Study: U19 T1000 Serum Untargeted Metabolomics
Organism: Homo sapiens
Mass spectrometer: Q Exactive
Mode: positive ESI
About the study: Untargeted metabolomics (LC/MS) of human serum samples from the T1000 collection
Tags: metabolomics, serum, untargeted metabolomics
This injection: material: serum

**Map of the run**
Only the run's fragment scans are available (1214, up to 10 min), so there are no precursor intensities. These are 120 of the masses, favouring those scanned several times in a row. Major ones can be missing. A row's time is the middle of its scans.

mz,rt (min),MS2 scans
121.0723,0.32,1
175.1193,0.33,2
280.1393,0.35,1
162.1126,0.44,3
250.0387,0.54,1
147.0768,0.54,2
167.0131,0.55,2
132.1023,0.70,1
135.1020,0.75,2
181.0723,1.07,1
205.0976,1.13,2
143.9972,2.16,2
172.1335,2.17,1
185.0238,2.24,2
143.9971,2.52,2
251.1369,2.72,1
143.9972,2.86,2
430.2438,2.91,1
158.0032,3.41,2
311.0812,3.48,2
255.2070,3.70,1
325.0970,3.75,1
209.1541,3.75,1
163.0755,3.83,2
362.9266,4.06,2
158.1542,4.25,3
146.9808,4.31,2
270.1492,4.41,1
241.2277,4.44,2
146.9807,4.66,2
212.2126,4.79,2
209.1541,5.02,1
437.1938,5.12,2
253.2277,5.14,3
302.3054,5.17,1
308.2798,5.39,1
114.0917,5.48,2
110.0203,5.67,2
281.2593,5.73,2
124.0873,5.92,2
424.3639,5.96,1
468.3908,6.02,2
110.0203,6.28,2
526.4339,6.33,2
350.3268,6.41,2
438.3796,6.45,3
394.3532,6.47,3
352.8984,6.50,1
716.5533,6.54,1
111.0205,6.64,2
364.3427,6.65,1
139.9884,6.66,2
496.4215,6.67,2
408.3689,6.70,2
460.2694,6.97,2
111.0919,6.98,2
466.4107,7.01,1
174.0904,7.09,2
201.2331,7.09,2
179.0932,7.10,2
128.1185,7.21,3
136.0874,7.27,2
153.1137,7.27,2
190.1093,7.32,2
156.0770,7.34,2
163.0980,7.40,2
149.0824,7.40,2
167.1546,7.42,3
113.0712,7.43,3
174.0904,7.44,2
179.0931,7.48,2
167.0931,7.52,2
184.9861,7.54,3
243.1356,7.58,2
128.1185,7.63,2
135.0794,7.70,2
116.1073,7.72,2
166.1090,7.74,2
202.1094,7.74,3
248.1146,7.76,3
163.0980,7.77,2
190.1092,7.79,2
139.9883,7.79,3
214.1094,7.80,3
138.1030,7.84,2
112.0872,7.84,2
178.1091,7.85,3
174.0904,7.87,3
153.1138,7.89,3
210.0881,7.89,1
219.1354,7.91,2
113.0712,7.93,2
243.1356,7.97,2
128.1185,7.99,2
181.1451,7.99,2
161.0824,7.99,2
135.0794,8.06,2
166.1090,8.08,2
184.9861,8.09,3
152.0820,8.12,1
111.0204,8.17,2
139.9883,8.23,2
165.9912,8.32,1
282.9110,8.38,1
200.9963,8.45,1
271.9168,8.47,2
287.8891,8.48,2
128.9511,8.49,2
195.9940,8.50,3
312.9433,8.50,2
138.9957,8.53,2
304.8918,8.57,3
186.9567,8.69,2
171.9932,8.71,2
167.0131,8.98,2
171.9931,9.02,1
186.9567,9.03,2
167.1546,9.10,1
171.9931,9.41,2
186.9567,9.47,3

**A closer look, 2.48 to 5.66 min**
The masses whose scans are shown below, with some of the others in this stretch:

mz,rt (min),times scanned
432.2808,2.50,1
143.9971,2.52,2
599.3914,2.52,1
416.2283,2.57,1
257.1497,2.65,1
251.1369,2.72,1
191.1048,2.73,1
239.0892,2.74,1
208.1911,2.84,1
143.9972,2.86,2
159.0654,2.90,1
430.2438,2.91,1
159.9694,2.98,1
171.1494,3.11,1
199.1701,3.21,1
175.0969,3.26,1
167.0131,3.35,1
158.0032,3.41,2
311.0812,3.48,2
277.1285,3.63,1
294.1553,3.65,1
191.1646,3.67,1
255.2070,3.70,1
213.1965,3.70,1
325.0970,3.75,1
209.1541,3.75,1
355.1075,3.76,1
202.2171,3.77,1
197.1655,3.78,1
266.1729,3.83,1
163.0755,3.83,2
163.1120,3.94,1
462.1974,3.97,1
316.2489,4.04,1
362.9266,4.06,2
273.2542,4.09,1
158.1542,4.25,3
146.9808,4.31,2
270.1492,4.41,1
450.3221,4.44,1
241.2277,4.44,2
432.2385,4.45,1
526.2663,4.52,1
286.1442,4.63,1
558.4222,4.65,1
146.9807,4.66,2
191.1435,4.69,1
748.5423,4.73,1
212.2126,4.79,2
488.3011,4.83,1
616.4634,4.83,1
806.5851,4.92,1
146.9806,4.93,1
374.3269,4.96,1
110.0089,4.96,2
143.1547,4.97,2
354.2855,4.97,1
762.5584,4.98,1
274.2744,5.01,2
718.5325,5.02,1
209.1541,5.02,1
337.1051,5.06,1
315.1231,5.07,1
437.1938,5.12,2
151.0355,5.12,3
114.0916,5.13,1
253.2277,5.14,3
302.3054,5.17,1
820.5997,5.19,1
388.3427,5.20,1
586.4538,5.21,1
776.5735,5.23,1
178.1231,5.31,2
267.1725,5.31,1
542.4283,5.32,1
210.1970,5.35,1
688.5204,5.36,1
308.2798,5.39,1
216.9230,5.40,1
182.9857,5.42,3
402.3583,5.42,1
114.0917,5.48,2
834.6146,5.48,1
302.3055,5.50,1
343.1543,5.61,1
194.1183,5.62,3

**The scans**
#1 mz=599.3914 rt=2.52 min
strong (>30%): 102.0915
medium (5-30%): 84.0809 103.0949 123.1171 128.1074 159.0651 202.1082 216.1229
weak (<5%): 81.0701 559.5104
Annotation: Small ions: 128.1074 C7H14NO+, 123.1171 C9H15+, 102.0915 C5H12NO+, 84.0809 C5H10N+. Tentative formulas, best first: C31H55N2O9+ 0.31.

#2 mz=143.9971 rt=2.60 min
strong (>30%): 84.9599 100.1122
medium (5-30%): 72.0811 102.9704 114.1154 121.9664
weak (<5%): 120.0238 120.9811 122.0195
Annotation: No confident match or formula.

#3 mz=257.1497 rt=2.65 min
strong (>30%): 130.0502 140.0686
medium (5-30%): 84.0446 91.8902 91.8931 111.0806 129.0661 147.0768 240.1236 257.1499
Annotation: Likely formula C12H20N2O4 ([M+H]+, ion C12H21N2O4+). Confidence 0.87.
Peaks:
- 257.1499: C12H21N2O4+ precursor
- 240.1236: C12H18NO4+
- 147.0768: C5H11N2O3+
- 130.0502: C5H8NO3+
- 129.0661: C5H9N2O2+
- 111.0806: C7H11O+
- 84.0446: C4H6NO+

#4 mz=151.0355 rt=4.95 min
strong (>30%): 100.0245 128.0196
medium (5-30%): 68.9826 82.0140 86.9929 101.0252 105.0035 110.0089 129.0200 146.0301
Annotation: Likely magnesium adduct ion: MgC5H7N2O2+. Confidence 0.79.

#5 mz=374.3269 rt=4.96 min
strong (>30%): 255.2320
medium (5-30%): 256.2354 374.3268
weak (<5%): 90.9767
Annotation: [M]+ of C21H44NO4; a weak lead is bis(2-hydroxyethyl)-methyl-(2-tetradecanoyloxyethyl)azanium, CCCCCCCCCCCCCC(=O)OCC[N+](C)(CCO)CCO or something close to it. Confidence 0.60.
Peaks:
- 374.3268: C21H44NO4+ precursor
- 255.2320: C16H31O2+

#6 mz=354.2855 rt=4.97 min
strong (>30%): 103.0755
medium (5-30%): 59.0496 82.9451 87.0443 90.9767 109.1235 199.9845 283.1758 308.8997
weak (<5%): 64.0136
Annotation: Likely formula C17H36O6 ([M+NH4]+, ion C17H40NO6+). Confidence 0.84.
Peaks:
- 103.0755: C5H11O2+
- 87.0443: C4H7O2+
- 59.0496: C3H7O+
Candidates for C17H36O6 [M+NH4]+, with the chance of each:
- CCCCCCOCCOCCOCCOCCOCCOC (0.15)
- not listed (0.85)

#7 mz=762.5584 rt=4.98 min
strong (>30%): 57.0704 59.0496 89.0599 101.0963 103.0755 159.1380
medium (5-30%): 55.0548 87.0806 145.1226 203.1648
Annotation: Ion formula probably C37H80NO14+. Confidence 0.84.
Peaks:
- 203.1648: C11H23O3+
- 159.1380: C9H19O2+
- 145.1226: C8H17O2+
- 103.0755: C5H11O2+
- 101.0963: C6H13O+
- 89.0599: C4H9O2+
- 87.0806: C5H11O+
- 59.0496: C3H7O+
- 57.0704: C4H9+
- 55.0548: C4H7+

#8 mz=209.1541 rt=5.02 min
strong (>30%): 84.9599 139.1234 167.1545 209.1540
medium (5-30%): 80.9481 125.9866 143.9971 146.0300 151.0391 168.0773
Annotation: Ion formula probably C13H21O2+. This spectrum alone may not be enough to confirm it. Some main peaks are unassigned, so the spectrum may be mixed.

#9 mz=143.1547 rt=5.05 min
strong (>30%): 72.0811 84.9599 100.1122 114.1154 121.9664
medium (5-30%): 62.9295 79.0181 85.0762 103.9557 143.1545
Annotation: Likely formula C8H18N2 ([M+H]+, ion C8H19N2+). Confidence 0.73.
Peaks:
- 143.1545: C8H19N2+ precursor
- 100.1122: C6H14N+
- 85.0762: C4H9N2+
- 72.0811: C4H10N+

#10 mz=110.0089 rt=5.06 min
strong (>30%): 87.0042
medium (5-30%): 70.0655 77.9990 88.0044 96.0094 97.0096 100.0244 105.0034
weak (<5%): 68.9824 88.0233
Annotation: Likely magnesium adduct ion: MgC3H4NO2+. Confidence 0.94.

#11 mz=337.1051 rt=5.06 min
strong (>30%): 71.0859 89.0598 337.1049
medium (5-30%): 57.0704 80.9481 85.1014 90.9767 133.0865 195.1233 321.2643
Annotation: Ion formula probably C18H18NaO5+. Another ion of the same compound would help confirm this. Confidence 0.82.
Peaks:
- 337.1049: C18H18NaO5+ precursor
- 85.1014: C6H13+
- 71.0859: C5H11+
- 57.0704: C4H9+

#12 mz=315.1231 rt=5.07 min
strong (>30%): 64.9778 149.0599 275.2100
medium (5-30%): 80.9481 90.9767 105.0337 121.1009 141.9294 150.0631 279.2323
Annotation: Likely Diethylene glycol dibenzoate, O=C(OCCOCCOC(=O)c1ccccc1)c1ccccc1 (C18H18O5, [M+H]+). Some main peaks are unassigned, so the spectrum may be mixed.

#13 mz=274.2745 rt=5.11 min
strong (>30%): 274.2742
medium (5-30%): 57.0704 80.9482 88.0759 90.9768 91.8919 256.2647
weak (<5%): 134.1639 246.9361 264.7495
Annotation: Ion formula C16H36NO2+; adduct and structure open.

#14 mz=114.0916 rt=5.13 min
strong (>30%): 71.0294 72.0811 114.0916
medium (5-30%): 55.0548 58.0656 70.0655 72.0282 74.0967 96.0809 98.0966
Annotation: Likely formula C6H11NO ([M+H]+, ion C6H12NO+). Confidence 0.87.
Peaks:
- 114.0916: C6H12NO+ precursor
- 96.0809: C6H10N+
- 72.0811: C4H10N+
- 70.0655: C4H8N+
- 58.0656: C3H8N+
- 55.0548: C4H7+
Candidates for C6H11NO [M+H]+, with the chance of each:
- 3-iminohexan-2-one, CCCC(=N)C(C)=O (0.08)
- 2-Acetylpyrrolidine, CC(=O)C1CCCN1 (0.05)
- 5-iminohexan-2-one, CC(=N)CCC(C)=O (0.03)
- not listed (0.84)

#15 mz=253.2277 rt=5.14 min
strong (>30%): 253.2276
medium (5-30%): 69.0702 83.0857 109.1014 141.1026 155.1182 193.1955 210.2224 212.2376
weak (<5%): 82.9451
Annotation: Ion formula probably C15H29N2O+. A better scan would help confirm this. Confidence 0.78.
Peaks:
- 253.2276: C15H29N2O+ precursor
- 210.2224: C14H28N+
- 193.1955: C14H25+
- 155.1182: C8H15N2O+
- 141.1026: C7H13N2O+
- 109.1014: C8H13+
- 83.0857: C6H11+
- 69.0702: C5H9+

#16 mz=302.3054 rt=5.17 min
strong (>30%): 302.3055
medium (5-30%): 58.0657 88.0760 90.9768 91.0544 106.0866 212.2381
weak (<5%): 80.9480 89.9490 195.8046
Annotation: Ion formula probably C18H40NO2+. A better scan would help confirm this.

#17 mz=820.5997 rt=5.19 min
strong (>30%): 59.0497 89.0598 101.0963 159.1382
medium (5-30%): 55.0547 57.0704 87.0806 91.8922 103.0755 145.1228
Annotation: Ion formula probably C40H86NO15+. Confidence 0.58.
Peaks:
- 159.1382: C9H19O2+
- 145.1228: C8H17O2+
- 103.0755: C5H11O2+
- 101.0963: C6H13O+
- 89.0598: C4H9O2+
- 87.0806: C5H11O+
- 59.0497: C3H7O+
- 57.0704: C4H9+
- 55.0547: C4H7+

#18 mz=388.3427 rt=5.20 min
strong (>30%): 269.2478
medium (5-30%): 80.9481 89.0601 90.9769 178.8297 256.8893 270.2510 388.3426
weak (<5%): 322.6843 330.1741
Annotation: Ion formula probably C22H46NO4+. Confidence 0.76.
Peaks:
- 388.3426: C22H46NO4+ precursor
- 269.2478: C17H33O2+

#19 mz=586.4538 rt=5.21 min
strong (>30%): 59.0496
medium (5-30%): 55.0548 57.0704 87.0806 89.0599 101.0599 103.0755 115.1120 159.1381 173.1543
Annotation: Likely formula C29H60O10 ([M+NH4]+, ion C29H64NO10+). Confidence 0.88. Class: Organooxygen compounds.
Peaks:
- 173.1543: C10H21O2+
- 159.1381: C9H19O2+
- 115.1120: C7H15O+
- 103.0755: C5H11O2+
- 101.0599: C5H9O2+
- 89.0599: C4H9O2+
- 87.0806: C5H11O+
- 59.0496: C3H7O+
- 57.0704: C4H9+
- 55.0548: C4H7+

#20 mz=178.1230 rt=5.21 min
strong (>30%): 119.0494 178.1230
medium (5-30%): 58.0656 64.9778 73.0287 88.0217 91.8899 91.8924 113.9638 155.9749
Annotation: Ion formula C11H16NO+; adduct and structure open. A better scan would help confirm this.

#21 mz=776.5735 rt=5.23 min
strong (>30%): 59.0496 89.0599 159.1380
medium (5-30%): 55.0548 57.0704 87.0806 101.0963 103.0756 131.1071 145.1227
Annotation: Likely formula C38H78O14 ([M+NH4]+, ion C38H82NO14+). Confidence 0.78.
Peaks:
- 159.1380: C9H19O2+
- 145.1227: C8H17O2+
- 131.1071: C7H15O2+
- 103.0756: C5H11O2+
- 101.0963: C6H13O+
- 89.0599: C4H9O2+
- 87.0806: C5H11O+
- 59.0496: C3H7O+
- 57.0704: C4H9+
- 55.0548: C4H7+

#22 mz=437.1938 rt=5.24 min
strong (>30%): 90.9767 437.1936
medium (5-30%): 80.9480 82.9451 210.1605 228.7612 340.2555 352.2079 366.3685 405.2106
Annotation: Ion formula probably C24H30NaO6+. A better scan would help confirm this.

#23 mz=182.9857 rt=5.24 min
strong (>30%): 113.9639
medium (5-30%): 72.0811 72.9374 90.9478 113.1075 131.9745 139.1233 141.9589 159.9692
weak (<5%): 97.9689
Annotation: Reads as inorganic or metal-containing ion. Confidence 0.80.

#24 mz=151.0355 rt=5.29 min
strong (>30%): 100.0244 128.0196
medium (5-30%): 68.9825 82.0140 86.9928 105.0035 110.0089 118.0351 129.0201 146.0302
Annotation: Likely magnesium adduct ion: MgC5H7N2O2+. Confidence 0.79.

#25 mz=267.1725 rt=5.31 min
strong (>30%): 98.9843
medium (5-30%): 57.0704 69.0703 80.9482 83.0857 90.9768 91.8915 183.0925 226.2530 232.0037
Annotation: [M+H]+ of C12H27O4P; best candidate, uncertain: Tributyl phosphate, CCCCOP(=O)(OCCCC)OCCCC. Confidence 0.60.
Peaks:
- 98.9843: H4O4P+
- 83.0857: C6H11+
- 69.0703: C5H9+
- 57.0704: C4H9+
Candidates for C12H27O4P [M+H]+, with the chance of each:
- Tributyl phosphate, CCCCOP(=O)(OCCCC)OCCCC (0.60)
- Triisobutyl phosphate, CC(C)COP(=O)(OCC(C)C)OCC(C)C (0.06)
- not listed (0.34)

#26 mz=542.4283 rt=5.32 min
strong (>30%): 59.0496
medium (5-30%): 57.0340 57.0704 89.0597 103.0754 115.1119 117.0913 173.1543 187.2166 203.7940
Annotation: Small ions: 173.1543 C10H21O2+, 117.0913 C6H13O2+, 115.1119 C7H15O+, 103.0754 C5H11O2+, 89.0597 C4H9O2+, 59.0496 C3H7O+, 57.0704 C4H9+, 57.0340 C3H5O+.

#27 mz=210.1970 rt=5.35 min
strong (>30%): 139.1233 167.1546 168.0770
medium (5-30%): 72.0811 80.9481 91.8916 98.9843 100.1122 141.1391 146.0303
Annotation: Ion formula probably C12H24N3+. Confidence 0.58.
Peaks:
- 167.1546: C10H19N2+
- 141.1391: C8H17N2+
- 139.1233: C8H15N2+
- 100.1122: C6H14N+
- 72.0811: C4H10N+

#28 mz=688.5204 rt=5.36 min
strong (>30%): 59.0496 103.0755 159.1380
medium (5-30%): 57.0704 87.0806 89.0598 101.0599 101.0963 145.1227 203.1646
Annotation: Likely formula C34H70O12 ([M+NH4]+, ion C34H74NO12+). Confidence 0.86. Class: Organooxygen compounds.
Peaks:
- 203.1646: C11H23O3+
- 159.1380: C9H19O2+
- 145.1227: C8H17O2+
- 103.0755: C5H11O2+
- 101.0963: C6H13O+
- 101.0599: C5H9O2+
- 89.0598: C4H9O2+
- 87.0806: C5H11O+
- 59.0496: C3H7O+
- 57.0704: C4H9+

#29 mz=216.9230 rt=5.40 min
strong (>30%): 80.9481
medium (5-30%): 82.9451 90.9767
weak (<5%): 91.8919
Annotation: Likely salt cluster ion: C2O2ClF3Na3+. Confidence 0.97.

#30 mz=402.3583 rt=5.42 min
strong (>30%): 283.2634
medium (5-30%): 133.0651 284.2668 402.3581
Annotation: [M]+ of C23H48NO4; a weak lead is 2-hexadecanoyloxyethyl-bis(2-hydroxyethyl)-methylazanium, CCCCCCCCCCCCCCCC(=O)OCC[N+](C)(CCO)CCO or something close to it. Confidence 0.70.
Peaks:
- 402.3581: C23H48NO4+ precursor
- 283.2634: C18H35O2+
- 133.0651: C9H9O+

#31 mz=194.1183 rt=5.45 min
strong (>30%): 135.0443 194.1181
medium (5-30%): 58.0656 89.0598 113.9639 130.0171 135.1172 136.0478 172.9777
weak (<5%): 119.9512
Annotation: Ion formula probably C11H16NO2+. Confidence 0.62.
Peaks:
- 194.1181: C11H16NO2+ precursor
- 135.1172: C10H15+
- 135.0443: C8H7O2+
- 58.0656: C3H8N+
Candidates, with the chance of each:
- (3-carboxyphenyl)methyl-trimethylazanium, C[N+](C)(C)Cc1cccc(C(=O)O)c1 as [M]+ (0.34)
- (4-carboxyphenyl)methyl-trimethylazanium, C[N+](C)(C)Cc1ccc(C(=O)O)cc1 as [M]+ (0.12)
- 1,3-Benzodioxolylbutanamine, CCC(N)Cc1ccc2c(c1)OCO2 as [M+H]+ (0.05)
- not listed (0.49)

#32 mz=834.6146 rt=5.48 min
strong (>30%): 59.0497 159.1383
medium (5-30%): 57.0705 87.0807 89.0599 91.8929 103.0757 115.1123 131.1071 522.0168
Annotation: Ion formula probably C41H88NO15+. Confidence 0.64.
Peaks:
- 159.1383: C9H19O2+
- 131.1071: C7H15O2+
- 115.1123: C7H15O+
- 103.0757: C5H11O2+
- 89.0599: C4H9O2+
- 87.0807: C5H11O+
- 59.0497: C3H7O+
- 57.0705: C4H9+

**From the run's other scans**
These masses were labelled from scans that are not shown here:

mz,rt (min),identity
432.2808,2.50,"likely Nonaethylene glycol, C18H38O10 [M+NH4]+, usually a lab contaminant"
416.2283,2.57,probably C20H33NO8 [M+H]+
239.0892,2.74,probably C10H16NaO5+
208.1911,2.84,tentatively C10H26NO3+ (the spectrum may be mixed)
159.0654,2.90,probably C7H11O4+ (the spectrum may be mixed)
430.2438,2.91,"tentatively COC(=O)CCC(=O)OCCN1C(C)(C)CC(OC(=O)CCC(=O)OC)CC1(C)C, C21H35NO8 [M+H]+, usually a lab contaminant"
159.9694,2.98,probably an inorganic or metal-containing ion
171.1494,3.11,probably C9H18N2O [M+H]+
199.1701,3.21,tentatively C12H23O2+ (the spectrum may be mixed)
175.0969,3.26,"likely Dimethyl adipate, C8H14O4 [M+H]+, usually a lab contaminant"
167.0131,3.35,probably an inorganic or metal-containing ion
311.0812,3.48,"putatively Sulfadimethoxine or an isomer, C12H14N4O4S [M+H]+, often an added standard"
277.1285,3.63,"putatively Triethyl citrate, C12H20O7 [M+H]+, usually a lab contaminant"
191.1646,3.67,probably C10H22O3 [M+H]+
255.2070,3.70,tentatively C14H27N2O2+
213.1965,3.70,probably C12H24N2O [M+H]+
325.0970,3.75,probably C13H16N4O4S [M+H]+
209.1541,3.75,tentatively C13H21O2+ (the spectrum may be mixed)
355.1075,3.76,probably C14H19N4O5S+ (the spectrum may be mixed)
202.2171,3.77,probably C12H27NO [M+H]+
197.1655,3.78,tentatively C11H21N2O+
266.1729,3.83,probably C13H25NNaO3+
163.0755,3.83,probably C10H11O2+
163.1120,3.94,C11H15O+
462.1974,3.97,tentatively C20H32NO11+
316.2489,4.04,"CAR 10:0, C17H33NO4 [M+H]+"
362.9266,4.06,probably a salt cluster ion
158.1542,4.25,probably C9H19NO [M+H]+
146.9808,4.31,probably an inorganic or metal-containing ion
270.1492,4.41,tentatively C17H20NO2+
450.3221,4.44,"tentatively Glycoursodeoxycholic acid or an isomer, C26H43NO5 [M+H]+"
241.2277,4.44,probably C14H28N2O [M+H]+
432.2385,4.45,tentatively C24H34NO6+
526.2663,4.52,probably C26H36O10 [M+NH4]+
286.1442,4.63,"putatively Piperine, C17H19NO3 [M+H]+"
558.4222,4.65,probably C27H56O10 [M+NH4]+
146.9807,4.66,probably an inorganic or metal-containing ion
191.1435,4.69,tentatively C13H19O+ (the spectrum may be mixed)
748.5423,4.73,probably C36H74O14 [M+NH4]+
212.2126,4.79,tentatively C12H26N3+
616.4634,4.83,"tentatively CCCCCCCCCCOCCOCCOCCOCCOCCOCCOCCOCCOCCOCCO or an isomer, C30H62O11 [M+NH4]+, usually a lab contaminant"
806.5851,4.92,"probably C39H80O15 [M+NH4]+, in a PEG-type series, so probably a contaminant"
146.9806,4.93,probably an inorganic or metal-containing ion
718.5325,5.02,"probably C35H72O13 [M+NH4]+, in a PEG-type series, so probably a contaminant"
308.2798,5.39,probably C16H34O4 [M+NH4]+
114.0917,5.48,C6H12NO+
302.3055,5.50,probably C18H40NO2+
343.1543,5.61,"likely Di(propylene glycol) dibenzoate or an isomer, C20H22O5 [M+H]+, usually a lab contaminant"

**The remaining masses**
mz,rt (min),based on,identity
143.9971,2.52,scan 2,unknown
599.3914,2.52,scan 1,unknown
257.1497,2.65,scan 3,probably C12H20N2O4 [M+H]+
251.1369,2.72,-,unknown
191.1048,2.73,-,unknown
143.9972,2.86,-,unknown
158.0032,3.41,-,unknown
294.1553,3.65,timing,"probably [M+NH4]+ of the molecule that gives 277.1285 (putatively Triethyl citrate), usually a lab contaminant"
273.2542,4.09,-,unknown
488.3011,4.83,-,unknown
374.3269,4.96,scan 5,"tentatively bis(2-hydroxyethyl)-methyl-(2-tetradecanoyloxyethyl)azanium or an isomer, C21H44NO4 [M]+, usually a lab contaminant"
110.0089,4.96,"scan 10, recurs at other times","probably a magnesium adduct ion (perhaps background, or a peak's tail)"
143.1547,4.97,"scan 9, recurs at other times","probably C8H18N2 [M+H]+ (perhaps background, or a peak's tail)"
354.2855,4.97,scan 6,probably C17H36O6 [M+NH4]+
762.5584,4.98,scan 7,"tentatively C37H80NO14+, in a PEG-type series, so probably a contaminant"
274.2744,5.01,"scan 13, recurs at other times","probably C16H36NO2+ (perhaps background, or a peak's tail)"
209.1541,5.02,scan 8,tentatively C13H21O2+ (the spectrum may be mixed)
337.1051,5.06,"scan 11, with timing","probably [M+Na]+ of the molecule that gives 315.1231 (likely Diethylene glycol dibenzoate), usually a lab contaminant"
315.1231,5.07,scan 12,"likely Diethylene glycol dibenzoate, C18H18O5 [M+H]+ (the spectrum may be mixed), usually a lab contaminant"
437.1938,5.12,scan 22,tentatively C24H30NaO6+
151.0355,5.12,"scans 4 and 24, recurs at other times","probably a magnesium adduct ion (perhaps background, or a peak's tail)"
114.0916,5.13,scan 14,probably C6H11NO [M+H]+
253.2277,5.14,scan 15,tentatively C15H29N2O+
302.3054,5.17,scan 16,tentatively C18H40NO2+
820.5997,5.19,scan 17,tentatively C40H86NO15+
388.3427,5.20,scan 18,tentatively C22H46NO4+
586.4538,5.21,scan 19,"probably C29H60O10 [M+NH4]+, in a PEG-type series, so probably a contaminant"
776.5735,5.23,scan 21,probably C38H78O14 [M+NH4]+
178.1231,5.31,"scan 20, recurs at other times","probably C11H16NO+ (perhaps background, or a peak's tail)"
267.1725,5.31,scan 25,"tentatively Tributyl phosphate, C12H27O4P [M+H]+, usually a lab contaminant"
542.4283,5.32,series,"likely a PEG-type polymer or detergent, one of a series with steps of C2H4O"
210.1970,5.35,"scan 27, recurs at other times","tentatively C12H24N3+ (perhaps background, or a peak's tail)"
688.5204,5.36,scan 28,probably C34H70O12 [M+NH4]+
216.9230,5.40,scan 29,probably a salt cluster ion
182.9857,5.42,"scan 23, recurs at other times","probably an inorganic or metal-containing ion (perhaps background, or a peak's tail)"
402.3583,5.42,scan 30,"tentatively 2-hexadecanoyloxyethyl-bis(2-hydroxyethyl)-methylazanium or an isomer, C23H48NO4 [M]+, usually a lab contaminant"
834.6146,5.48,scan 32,tentatively C41H88NO15+
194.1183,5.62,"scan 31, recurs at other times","tentatively C11H16NO2+ (perhaps background, or a peak's tail)"

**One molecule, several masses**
- At 3.63 min, 2 masses probably come from one molecule, putatively Triethyl citrate (C12H20O7), usually a lab contaminant: 277.1285 [M+H]+ and 294.1553 [M+NH4]+.
- At 5.07 min, 2 masses probably come from one molecule, likely Diethylene glycol dibenzoate (C18H18O5), usually a lab contaminant: 315.1231 [M+H]+ and 337.1051 [M+Na]+.